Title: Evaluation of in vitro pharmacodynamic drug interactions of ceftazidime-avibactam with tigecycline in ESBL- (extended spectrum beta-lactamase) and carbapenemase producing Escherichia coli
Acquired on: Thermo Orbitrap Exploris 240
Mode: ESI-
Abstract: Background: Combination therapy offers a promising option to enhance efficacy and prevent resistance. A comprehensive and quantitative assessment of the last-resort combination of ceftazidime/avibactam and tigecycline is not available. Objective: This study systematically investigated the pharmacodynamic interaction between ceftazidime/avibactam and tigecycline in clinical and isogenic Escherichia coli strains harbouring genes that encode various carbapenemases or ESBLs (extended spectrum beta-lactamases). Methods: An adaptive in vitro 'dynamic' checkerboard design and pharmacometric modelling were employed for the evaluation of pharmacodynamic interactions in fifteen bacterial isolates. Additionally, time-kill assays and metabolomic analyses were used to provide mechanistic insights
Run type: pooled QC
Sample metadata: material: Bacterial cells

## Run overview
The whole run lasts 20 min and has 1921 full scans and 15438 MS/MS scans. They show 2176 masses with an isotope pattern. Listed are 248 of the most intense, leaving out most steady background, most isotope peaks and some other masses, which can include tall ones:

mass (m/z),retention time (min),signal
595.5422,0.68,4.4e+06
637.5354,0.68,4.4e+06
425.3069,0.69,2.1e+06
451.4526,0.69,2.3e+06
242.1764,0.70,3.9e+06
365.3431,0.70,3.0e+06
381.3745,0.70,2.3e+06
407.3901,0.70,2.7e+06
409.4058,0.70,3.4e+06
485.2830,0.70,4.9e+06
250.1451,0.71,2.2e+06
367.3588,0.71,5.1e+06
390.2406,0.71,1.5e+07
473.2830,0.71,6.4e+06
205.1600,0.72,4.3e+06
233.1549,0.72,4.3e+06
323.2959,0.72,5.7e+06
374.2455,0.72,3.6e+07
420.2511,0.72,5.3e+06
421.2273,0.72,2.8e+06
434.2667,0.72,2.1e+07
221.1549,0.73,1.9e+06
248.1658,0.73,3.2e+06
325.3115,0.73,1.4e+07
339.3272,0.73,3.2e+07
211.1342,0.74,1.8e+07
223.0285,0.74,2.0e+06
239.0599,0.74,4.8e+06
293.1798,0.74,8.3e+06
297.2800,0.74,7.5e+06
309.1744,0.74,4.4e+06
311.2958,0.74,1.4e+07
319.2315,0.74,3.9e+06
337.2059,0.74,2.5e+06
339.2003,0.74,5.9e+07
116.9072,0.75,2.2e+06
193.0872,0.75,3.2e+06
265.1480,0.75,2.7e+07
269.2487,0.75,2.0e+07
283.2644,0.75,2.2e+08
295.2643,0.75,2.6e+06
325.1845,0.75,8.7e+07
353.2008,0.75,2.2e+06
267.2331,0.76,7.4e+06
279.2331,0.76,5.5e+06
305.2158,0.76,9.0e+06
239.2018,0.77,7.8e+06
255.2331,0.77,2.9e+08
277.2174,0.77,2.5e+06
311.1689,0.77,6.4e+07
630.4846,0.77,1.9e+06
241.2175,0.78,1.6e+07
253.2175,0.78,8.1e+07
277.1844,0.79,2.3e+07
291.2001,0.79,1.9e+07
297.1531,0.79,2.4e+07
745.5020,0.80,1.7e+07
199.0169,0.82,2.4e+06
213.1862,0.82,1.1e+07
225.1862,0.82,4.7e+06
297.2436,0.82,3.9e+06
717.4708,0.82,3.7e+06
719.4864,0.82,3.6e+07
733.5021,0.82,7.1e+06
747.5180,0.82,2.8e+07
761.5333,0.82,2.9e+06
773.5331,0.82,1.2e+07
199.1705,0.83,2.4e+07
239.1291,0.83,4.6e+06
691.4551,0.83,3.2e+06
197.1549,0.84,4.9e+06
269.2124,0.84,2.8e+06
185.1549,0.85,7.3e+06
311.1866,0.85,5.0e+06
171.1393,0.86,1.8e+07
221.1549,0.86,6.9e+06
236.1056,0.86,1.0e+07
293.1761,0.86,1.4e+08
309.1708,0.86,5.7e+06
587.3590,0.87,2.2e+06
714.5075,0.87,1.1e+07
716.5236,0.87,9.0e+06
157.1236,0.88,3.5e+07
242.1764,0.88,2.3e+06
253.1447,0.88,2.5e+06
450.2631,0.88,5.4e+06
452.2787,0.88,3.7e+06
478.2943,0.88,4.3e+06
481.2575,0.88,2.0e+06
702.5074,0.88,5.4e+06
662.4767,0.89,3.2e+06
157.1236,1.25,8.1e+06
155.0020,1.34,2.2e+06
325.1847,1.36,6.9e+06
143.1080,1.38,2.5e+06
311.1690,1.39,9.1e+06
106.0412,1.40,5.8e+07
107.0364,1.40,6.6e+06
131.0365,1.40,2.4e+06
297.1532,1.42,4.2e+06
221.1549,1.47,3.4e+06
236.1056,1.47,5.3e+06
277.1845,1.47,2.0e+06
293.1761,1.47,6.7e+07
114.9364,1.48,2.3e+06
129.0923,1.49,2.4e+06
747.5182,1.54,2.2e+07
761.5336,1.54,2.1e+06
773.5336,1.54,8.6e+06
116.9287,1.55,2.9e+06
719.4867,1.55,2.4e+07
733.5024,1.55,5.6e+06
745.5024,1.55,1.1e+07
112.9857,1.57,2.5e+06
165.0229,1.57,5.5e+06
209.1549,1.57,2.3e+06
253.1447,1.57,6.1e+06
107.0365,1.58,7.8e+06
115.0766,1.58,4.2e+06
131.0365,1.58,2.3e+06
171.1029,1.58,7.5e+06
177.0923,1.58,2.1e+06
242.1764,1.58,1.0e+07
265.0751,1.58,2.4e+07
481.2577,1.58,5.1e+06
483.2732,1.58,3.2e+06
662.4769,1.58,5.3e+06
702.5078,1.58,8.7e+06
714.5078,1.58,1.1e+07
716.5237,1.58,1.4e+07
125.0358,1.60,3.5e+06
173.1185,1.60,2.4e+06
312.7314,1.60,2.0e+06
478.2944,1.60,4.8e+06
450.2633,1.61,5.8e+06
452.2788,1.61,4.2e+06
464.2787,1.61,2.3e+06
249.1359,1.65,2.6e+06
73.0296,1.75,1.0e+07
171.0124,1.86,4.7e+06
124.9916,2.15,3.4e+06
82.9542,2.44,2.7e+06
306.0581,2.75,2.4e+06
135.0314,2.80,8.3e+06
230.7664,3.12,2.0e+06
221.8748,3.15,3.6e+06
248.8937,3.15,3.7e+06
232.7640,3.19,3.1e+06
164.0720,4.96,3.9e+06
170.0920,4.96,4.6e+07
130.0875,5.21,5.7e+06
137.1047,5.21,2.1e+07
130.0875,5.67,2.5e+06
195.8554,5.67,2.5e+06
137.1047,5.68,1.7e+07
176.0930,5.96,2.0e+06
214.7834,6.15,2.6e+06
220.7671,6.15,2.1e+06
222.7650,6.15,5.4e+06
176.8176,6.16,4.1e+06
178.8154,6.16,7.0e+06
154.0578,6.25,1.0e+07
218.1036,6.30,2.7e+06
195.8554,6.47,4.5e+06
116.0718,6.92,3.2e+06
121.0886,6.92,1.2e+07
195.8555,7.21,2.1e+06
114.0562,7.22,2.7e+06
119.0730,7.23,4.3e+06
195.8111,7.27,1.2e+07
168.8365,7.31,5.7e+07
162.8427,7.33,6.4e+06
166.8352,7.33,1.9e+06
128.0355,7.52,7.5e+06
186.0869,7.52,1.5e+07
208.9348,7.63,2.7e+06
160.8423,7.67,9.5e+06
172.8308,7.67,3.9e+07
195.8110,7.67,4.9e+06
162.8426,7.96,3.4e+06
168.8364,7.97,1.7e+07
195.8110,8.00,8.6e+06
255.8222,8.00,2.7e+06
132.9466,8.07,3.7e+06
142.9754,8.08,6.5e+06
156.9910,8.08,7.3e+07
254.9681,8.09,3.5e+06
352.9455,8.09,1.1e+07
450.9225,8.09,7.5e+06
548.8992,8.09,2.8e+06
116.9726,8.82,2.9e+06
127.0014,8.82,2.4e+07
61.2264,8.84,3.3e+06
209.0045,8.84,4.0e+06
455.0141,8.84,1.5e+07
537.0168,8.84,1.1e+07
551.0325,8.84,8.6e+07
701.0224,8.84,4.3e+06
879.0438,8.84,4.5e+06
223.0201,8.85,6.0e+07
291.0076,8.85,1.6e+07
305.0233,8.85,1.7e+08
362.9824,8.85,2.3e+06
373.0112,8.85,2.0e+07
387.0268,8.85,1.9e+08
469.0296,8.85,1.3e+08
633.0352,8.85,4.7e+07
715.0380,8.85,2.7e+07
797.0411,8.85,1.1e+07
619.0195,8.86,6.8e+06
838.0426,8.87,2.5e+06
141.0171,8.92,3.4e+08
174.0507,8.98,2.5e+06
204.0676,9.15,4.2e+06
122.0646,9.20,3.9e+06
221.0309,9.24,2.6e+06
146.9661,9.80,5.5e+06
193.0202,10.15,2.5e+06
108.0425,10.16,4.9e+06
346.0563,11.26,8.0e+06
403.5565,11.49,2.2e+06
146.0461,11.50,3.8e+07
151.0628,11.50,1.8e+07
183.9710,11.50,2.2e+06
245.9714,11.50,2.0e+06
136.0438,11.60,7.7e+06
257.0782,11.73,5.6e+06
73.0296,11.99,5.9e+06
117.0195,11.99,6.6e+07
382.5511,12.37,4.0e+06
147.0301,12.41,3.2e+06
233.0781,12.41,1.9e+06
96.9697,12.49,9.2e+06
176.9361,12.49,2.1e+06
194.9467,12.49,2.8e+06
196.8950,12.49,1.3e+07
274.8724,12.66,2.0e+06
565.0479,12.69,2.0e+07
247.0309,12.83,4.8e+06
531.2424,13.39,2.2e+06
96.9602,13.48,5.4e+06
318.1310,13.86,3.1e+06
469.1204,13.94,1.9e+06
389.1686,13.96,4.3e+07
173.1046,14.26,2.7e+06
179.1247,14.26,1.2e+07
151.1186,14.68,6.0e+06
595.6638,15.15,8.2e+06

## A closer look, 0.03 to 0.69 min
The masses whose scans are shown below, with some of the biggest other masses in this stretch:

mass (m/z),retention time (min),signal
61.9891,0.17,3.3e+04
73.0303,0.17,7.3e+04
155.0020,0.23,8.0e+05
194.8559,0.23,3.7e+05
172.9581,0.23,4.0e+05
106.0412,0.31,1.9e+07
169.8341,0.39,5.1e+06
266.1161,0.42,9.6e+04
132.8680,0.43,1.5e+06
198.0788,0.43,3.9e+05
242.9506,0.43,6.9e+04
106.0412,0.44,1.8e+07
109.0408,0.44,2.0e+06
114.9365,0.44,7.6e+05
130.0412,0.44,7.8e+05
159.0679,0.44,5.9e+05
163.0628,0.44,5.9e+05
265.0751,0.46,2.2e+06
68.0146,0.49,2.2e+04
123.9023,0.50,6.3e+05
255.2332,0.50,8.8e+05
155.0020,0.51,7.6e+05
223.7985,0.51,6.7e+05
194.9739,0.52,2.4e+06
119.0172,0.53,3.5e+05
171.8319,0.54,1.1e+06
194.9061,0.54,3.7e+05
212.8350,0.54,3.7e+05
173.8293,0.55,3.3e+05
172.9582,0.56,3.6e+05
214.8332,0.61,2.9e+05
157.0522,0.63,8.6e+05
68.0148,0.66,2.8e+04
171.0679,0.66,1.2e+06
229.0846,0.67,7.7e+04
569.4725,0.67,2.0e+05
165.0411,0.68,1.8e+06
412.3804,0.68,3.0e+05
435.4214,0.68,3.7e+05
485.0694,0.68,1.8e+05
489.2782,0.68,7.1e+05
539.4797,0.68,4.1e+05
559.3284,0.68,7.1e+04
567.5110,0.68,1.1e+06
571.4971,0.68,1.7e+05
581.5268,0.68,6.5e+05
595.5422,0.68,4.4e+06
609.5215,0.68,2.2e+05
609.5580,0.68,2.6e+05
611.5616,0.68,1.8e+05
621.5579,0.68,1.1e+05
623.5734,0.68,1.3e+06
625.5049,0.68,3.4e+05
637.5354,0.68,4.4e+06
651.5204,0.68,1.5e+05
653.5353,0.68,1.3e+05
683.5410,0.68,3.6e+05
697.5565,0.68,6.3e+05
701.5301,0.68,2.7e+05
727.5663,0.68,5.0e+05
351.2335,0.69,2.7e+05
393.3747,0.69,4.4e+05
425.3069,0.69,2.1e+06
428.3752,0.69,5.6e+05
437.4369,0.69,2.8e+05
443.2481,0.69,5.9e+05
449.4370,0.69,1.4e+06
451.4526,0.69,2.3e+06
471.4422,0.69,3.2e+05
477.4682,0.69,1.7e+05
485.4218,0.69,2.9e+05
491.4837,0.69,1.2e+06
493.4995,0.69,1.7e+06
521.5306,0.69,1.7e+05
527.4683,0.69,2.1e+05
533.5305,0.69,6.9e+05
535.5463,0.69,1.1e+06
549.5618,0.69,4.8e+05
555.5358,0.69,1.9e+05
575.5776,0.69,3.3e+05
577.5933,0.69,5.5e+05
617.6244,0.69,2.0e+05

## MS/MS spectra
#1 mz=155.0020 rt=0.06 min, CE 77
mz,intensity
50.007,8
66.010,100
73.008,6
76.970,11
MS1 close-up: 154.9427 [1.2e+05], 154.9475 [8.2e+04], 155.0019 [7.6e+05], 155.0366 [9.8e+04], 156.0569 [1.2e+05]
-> Ion formula probably C3H7O5S-. A better scan would help confirm this. Much of the strong signal is not assigned to this ion.

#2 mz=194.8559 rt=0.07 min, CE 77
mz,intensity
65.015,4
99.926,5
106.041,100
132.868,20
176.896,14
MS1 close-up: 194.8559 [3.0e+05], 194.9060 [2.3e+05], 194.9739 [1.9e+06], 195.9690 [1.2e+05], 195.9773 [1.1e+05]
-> Reads as inorganic or metal-containing ion. A better scan would help confirm this. Estimated probability 0.78. The spectrum may be mixed.

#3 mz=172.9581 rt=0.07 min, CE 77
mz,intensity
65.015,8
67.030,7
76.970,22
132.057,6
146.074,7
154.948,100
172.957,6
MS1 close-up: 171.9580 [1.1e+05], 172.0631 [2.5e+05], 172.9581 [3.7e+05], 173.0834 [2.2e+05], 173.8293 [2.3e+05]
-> Composition C2H5O5S2-; not identified further. A better scan would help confirm this. Estimated probability 0.91. The spectrum may be mixed.
Annotated peaks:
- 172.957 C2H5O5S2- precursor
- 154.948 C2H3O4S2-
- 76.970 CHO2S-

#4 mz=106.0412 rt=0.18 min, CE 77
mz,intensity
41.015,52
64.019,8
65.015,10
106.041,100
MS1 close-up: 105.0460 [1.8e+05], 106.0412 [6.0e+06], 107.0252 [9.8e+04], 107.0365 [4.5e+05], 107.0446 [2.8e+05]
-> Composition C5H4N3-; not identified further. Estimated probability 1.00.
Annotated peaks:
- 106.041 C5H4N3- precursor
- 65.015 C3HN2-
- 64.019 C4H2N-

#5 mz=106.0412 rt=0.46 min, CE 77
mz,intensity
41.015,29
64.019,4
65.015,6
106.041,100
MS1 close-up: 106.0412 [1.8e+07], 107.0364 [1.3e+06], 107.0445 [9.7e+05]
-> Composition C5H4N3-; not identified further. Estimated probability 1.00.
Annotated peaks:
- 106.041 C5H4N3- precursor
- 65.015 C3HN2-
- 64.019 C4H2N-

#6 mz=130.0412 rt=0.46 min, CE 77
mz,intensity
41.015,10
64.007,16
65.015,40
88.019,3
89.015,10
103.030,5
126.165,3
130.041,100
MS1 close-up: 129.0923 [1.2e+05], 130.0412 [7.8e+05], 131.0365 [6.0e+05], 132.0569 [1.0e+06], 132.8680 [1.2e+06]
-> Composition C7H4N3-; not identified further. Estimated probability 1.00.
Annotated peaks:
- 130.041 C7H4N3- precursor
- 65.015 C3HN2-
- 64.007 C3N2-•

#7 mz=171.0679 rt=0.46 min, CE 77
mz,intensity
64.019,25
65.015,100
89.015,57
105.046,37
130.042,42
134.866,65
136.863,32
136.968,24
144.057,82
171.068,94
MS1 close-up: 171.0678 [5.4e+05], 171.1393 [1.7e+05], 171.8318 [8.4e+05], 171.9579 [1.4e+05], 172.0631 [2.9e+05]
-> Ion C9H7N4-, likely [M-H]- of C9H8N4; structure open. Estimated probability 0.96.
Annotated peaks:
- 171.068 C9H7N4- precursor
- 144.057 C8H6N3-
- 130.042 C7H4N3-
- 105.046 C6H5N2-
- 65.015 C3HN2-
- 64.019 C4H2N-
Structure candidates for C9H8N4 [M-H]-, most likely first:
- 2,2-dimethylpropane-1,1,3,3-tetracarbonitrile, CC(C)(C(C#N)C#N)C(C#N)C#N (0.07)
- 2-ethylpropane-1,1,3,3-tetracarbonitrile, CCC(C(C#N)C#N)C(C#N)C#N (0.07)
- 2-amino-4,6-dimethylpyridine-3,5-dicarbonitrile, Cc1nc(N)c(C#N)c(C)c1C#N (0.06)
- 3,3-bis(cyanomethyl)pentanedinitrile, N#CCC(CC#N)(CC#N)CC#N (0.03)
- other (0.77)

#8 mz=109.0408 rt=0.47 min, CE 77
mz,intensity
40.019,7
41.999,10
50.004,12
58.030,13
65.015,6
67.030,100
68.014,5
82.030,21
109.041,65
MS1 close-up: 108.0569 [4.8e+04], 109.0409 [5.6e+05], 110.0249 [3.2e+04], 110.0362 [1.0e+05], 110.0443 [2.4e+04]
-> Composition C5H5N2O-; not identified further. Estimated probability 1.00.
Annotated peaks:
- 109.041 C5H5N2O- precursor
- 82.030 C4H4NO-
- 68.014 C3H2NO-
- 67.030 C3H3N2-
- 65.015 C3HN2-
- 50.004 C3N-
- 41.999 CNO-
- 40.019 C2H2N-

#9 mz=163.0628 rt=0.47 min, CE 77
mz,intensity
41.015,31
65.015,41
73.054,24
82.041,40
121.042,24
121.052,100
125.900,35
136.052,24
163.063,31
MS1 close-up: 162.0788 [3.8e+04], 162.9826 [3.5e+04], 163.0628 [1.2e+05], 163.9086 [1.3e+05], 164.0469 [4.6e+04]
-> Ion C7H7N4O-, likely [M-H]- of C7H8N4O; structure open. Estimated probability 0.95.
Annotated peaks:
- 163.063 C7H7N4O- precursor
- 136.052 C6H6N3O-
- 121.052 C5H5N4-
- 82.041 C3H4N3-
- 65.015 C3HN2-
Structure candidates for C7H8N4O [M-H]-, most likely first:
- 2,5-dimethyl-1H-[1,2,4]triazolo[1,5-a]pyrimidin-7-one, Cc1cc(=O)n2[nH]c(C)nc2n1 (0.16)
- CC(=O)Nc1ccnn1CC#N (in silico) (0.09)
- other (0.75)

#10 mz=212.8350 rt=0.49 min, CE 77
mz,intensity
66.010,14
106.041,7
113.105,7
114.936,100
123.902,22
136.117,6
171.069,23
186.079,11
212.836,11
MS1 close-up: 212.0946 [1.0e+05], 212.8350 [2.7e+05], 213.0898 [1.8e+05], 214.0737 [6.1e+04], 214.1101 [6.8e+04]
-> Reads as inorganic or metal-containing ion. Estimated probability 0.80.

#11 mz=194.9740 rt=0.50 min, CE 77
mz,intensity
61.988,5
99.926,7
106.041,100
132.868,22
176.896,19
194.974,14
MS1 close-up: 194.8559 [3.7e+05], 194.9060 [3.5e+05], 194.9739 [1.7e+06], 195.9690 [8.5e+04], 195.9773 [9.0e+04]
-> Reads as inorganic or metal-containing ion. A better scan would help confirm this. Estimated probability 0.78.

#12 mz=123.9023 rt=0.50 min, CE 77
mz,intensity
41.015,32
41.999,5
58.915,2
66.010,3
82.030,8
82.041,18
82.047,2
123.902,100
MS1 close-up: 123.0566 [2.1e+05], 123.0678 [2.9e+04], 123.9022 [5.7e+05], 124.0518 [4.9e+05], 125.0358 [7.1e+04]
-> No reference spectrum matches. Formula: undetermined.

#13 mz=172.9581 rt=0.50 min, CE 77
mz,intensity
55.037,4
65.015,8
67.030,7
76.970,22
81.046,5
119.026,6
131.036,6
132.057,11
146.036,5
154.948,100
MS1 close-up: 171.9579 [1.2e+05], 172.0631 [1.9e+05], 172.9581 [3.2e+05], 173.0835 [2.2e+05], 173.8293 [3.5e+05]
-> Ion formula probably C2H5O5S2-. A better scan would help confirm this. Estimated probability 0.70. The spectrum may be mixed.
Annotated peaks:
- 154.948 C2H3O4S2-
- 76.970 CHO2S-

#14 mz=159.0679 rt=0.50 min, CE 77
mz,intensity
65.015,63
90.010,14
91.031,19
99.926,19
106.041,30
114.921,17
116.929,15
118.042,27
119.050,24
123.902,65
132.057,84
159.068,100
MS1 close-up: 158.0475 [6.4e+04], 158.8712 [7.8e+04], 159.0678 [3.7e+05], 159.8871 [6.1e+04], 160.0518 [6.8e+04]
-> Ion C8H7N4-, likely [M-H]- of C8H8N4; structure open. Estimated probability 0.77.
Annotated peaks:
- 159.068 C8H7N4- precursor
- 132.057 C7H6N3-
- 119.050 C6H5N3-•
- 118.042 C6H4N3-
- 106.041 C5H4N3-
- 91.031 C5H3N2-
- 90.010 C4N3-
- 65.015 C3HN2-

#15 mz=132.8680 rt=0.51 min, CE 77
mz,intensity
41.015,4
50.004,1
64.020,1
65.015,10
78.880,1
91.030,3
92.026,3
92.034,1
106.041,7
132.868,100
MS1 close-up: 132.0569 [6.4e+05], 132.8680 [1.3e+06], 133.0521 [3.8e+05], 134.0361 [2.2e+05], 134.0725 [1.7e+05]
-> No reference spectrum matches. Formula: undetermined.

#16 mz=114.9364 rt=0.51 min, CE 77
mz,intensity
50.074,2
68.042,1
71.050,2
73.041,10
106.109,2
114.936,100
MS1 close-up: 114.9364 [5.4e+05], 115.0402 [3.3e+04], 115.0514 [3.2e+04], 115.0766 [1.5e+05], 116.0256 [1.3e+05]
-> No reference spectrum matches. Formula: undetermined.

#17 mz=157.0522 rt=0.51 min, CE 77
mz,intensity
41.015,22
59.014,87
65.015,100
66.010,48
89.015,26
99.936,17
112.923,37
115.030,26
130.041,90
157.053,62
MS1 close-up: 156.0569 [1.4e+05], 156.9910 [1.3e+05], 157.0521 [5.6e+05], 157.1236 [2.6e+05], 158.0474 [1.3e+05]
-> Ion C8H5N4-, likely [M-H]- of C8H6N4; structure open. Estimated probability 0.89. The spectrum may be mixed.
Annotated peaks:
- 157.053 C8H5N4- precursor
- 130.041 C7H4N3-
- 65.015 C3HN2-
Structure candidates for C8H6N4 [M-H]-, most likely first:
- [3-(cyanoamino)phenyl]cyanamide, N#CNc1cccc(NC#N)c1 (0.05)
- [2-(cyanoamino)phenyl]cyanamide, N#CNc1ccccc1NC#N (0.05)
- quinoxaline-2,3-diimine, N=C1N=c2ccccc2=NC1=N (0.05)
- [4-(cyanoamino)phenyl]cyanamide, N#CNc1ccc(NC#N)cc1 (0.04)
- other (0.81)

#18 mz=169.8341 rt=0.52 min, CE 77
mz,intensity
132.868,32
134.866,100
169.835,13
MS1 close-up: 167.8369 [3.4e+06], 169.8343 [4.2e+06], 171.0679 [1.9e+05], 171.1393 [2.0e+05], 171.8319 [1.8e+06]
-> Reads as inorganic or metal-containing ion. A better scan would help confirm this. Estimated probability 0.78.

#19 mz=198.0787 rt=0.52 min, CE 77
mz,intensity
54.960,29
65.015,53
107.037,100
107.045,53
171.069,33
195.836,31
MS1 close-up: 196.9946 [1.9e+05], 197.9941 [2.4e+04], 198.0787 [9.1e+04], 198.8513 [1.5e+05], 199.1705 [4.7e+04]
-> Composition C10H8N5-; not identified further. A better scan would help confirm this. Estimated probability 0.91.
Annotated peaks:
- 171.069 C9H7N4-
- 107.037 C4H3N4-
- 65.015 C3HN2-
Structure candidates for C10H9N5 [M-H]-, most likely first:
- N-(1H-imidazol-2-yl)-3H-benzimidazol-5-amine, c1c[nH]c(Nc2ccc3nc[nH]c3c2)n1 (0.11)
- N#Cc1cnn2c(NC3CC3)ccnc12 (0.03)
- other (0.86)

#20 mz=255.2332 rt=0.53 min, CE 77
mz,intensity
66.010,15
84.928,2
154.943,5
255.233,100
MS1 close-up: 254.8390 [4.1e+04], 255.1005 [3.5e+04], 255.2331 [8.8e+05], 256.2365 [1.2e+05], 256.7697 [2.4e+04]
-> Ion formula probably C16H31O2-.

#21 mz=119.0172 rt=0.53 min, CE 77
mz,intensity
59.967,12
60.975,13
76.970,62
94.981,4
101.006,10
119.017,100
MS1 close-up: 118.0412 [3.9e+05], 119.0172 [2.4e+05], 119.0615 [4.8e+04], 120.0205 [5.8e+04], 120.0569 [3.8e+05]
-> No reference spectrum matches. Formula: undetermined. Precursor loses H2O to 101.006, C3H6 to 76.970.

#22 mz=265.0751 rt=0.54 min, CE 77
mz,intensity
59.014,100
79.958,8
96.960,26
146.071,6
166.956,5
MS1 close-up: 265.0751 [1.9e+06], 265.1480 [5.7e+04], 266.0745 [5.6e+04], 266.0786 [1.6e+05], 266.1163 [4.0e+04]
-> Composition C10H17O6S-; not identified further. A better scan would help confirm this. Estimated probability 0.92.
Annotated peaks:
- 96.960 HO4S-
- 59.014 C2H3O2-

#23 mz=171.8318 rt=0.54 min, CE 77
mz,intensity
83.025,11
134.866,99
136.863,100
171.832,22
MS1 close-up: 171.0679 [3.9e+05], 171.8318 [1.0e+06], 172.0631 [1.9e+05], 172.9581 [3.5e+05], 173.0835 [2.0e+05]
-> Reads as inorganic or metal-containing ion. A better scan would help confirm this. Estimated probability 0.78.

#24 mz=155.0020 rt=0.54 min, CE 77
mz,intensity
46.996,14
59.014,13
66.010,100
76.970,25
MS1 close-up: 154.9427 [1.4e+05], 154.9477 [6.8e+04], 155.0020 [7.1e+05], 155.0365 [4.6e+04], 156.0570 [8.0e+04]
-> Ion formula probably C3H7O5S-. A better scan would help confirm this.

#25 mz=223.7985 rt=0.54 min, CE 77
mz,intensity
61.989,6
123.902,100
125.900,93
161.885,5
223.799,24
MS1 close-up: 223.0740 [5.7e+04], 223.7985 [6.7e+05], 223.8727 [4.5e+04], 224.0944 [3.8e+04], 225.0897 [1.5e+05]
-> Reads as inorganic or metal-containing ion. Estimated probability 0.80.

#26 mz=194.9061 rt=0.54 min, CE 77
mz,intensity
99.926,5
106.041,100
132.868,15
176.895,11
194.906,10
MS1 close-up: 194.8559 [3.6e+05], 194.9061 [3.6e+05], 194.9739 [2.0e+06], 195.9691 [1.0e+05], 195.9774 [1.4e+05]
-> Reads as inorganic or metal-containing ion. Estimated probability 0.80. The spectrum may be mixed.

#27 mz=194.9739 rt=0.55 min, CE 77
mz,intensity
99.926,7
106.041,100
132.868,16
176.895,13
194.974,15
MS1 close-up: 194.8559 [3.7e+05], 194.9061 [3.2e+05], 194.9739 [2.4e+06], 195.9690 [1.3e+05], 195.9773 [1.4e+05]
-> Reads as inorganic or metal-containing ion. A better scan would help confirm this. Estimated probability 0.78.

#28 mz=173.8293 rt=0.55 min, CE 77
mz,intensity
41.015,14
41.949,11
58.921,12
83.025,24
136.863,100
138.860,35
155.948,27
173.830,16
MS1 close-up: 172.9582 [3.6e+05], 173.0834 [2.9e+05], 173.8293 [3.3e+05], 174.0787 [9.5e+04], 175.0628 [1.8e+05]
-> Reads as inorganic or metal-containing ion. Estimated probability 0.80.

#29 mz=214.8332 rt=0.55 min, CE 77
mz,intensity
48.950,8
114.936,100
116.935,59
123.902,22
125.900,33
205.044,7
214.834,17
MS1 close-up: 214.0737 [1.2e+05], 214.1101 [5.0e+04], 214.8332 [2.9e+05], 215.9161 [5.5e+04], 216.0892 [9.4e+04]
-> Reads as inorganic or metal-containing ion. Estimated probability 0.80.

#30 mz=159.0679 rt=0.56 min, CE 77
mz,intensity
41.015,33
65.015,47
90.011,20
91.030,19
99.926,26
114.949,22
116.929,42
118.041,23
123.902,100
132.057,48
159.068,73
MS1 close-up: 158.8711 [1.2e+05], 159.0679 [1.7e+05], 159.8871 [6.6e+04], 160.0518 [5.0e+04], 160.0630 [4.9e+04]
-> Composition C8H7N4-; not identified further. A better scan would help confirm this. The spectrum may be mixed.

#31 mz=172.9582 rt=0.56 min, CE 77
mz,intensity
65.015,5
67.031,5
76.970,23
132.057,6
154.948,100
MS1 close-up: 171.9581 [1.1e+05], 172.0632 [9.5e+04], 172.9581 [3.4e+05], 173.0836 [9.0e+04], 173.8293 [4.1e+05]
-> Ion formula probably C2H5O5S2-. A better scan would help confirm this. Estimated probability 0.70.
Annotated peaks:
- 154.948 C2H3O4S2-
- 76.970 CHO2S-

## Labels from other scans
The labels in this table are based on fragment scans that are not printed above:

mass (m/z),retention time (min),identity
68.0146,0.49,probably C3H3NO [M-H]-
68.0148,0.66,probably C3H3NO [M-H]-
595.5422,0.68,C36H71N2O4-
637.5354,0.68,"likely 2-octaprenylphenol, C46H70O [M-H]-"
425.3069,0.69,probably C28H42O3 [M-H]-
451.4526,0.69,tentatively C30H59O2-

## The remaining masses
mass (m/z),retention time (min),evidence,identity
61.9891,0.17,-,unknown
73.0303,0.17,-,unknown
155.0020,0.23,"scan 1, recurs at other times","tentatively C3H7O5S- (the spectrum may be mixed) (perhaps background, or a peak's tail)"
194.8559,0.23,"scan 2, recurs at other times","probably an inorganic or metal-containing ion (perhaps background, or a peak's tail)"
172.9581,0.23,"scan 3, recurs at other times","probably C2H5O5S2- (the spectrum may be mixed) (perhaps background, or a peak's tail)"
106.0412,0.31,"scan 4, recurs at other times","C5H4N3- (perhaps background, or a peak's tail)"
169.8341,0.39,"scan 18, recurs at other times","probably an inorganic or metal-containing ion (perhaps background, or a peak's tail)"
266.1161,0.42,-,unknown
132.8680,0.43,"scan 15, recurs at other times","unknown (perhaps background, or a peak's tail)"
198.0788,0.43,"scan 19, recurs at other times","probably C10H8N5- (perhaps background, or a peak's tail)"
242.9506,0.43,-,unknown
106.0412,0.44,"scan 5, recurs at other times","C5H4N3- (perhaps background, or a peak's tail)"
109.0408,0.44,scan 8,C5H5N2O-
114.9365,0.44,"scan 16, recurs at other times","unknown (perhaps background, or a peak's tail)"
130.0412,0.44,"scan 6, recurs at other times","C7H4N3- (perhaps background, or a peak's tail)"
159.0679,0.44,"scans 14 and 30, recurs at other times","probably C8H8N4 [M-H]- (perhaps background, or a peak's tail)"
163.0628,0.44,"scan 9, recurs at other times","probably C7H8N4O [M-H]- (perhaps background, or a peak's tail)"
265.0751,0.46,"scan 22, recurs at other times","probably C10H17O6S- (perhaps background, or a peak's tail)"
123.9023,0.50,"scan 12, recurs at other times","unknown (perhaps background, or a peak's tail)"
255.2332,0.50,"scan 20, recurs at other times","tentatively C16H31O2- (perhaps background, or a peak's tail)"
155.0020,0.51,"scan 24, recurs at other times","tentatively C3H7O5S- (perhaps background, or a peak's tail)"
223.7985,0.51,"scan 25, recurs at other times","probably an inorganic or metal-containing ion (perhaps background, or a peak's tail)"
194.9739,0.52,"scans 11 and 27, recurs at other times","probably an inorganic or metal-containing ion (perhaps background, or a peak's tail)"
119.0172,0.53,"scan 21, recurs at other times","unknown (perhaps background, or a peak's tail)"
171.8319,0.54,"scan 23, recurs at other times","probably an inorganic or metal-containing ion (perhaps background, or a peak's tail)"
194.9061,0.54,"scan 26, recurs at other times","probably an inorganic or metal-containing ion (perhaps background, or a peak's tail)"
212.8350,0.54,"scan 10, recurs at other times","probably an inorganic or metal-containing ion (perhaps background, or a peak's tail)"
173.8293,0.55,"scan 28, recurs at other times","probably an inorganic or metal-containing ion (perhaps background, or a peak's tail)"
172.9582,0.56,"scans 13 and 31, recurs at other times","tentatively C2H5O5S2- (the spectrum may be mixed) (perhaps background, or a peak's tail)"
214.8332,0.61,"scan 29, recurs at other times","probably an inorganic or metal-containing ion (perhaps background, or a peak's tail)"
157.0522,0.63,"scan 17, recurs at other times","probably C8H6N4 [M-H]- (the spectrum may be mixed) (perhaps background, or a peak's tail)"
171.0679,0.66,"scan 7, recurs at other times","probably C9H8N4 [M-H]- (perhaps background, or a peak's tail)"
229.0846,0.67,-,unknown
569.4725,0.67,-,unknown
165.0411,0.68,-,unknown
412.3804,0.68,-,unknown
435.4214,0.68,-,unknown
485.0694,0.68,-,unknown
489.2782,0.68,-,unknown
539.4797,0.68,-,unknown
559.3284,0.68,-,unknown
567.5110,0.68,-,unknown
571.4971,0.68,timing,probably [M+Cl]- of the molecule that gives 595.5422 (C34H68N2O2)
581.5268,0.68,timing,probably [M+HCOO]- of the molecule that gives 595.5422 (C34H68N2O2)
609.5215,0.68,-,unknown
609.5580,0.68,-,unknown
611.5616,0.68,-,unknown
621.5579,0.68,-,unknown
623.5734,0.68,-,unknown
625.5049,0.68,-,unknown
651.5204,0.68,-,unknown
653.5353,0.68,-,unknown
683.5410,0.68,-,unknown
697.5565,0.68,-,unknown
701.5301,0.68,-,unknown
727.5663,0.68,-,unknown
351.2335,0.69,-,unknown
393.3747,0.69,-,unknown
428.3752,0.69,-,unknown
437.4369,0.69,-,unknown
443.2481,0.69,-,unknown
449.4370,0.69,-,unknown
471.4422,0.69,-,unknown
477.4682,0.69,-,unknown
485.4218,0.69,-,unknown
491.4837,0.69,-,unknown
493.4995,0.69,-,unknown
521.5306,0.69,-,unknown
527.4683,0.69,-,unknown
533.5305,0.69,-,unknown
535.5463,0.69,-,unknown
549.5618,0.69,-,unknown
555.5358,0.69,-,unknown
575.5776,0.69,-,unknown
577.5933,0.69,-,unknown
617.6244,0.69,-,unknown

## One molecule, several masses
- At 0.68 min, 3 masses probably come from one molecule, C34H68N2O2: 595.5422 [M+CH3COO]-, 581.5268 [M+HCOO]- and 571.4971 [M+Cl]-.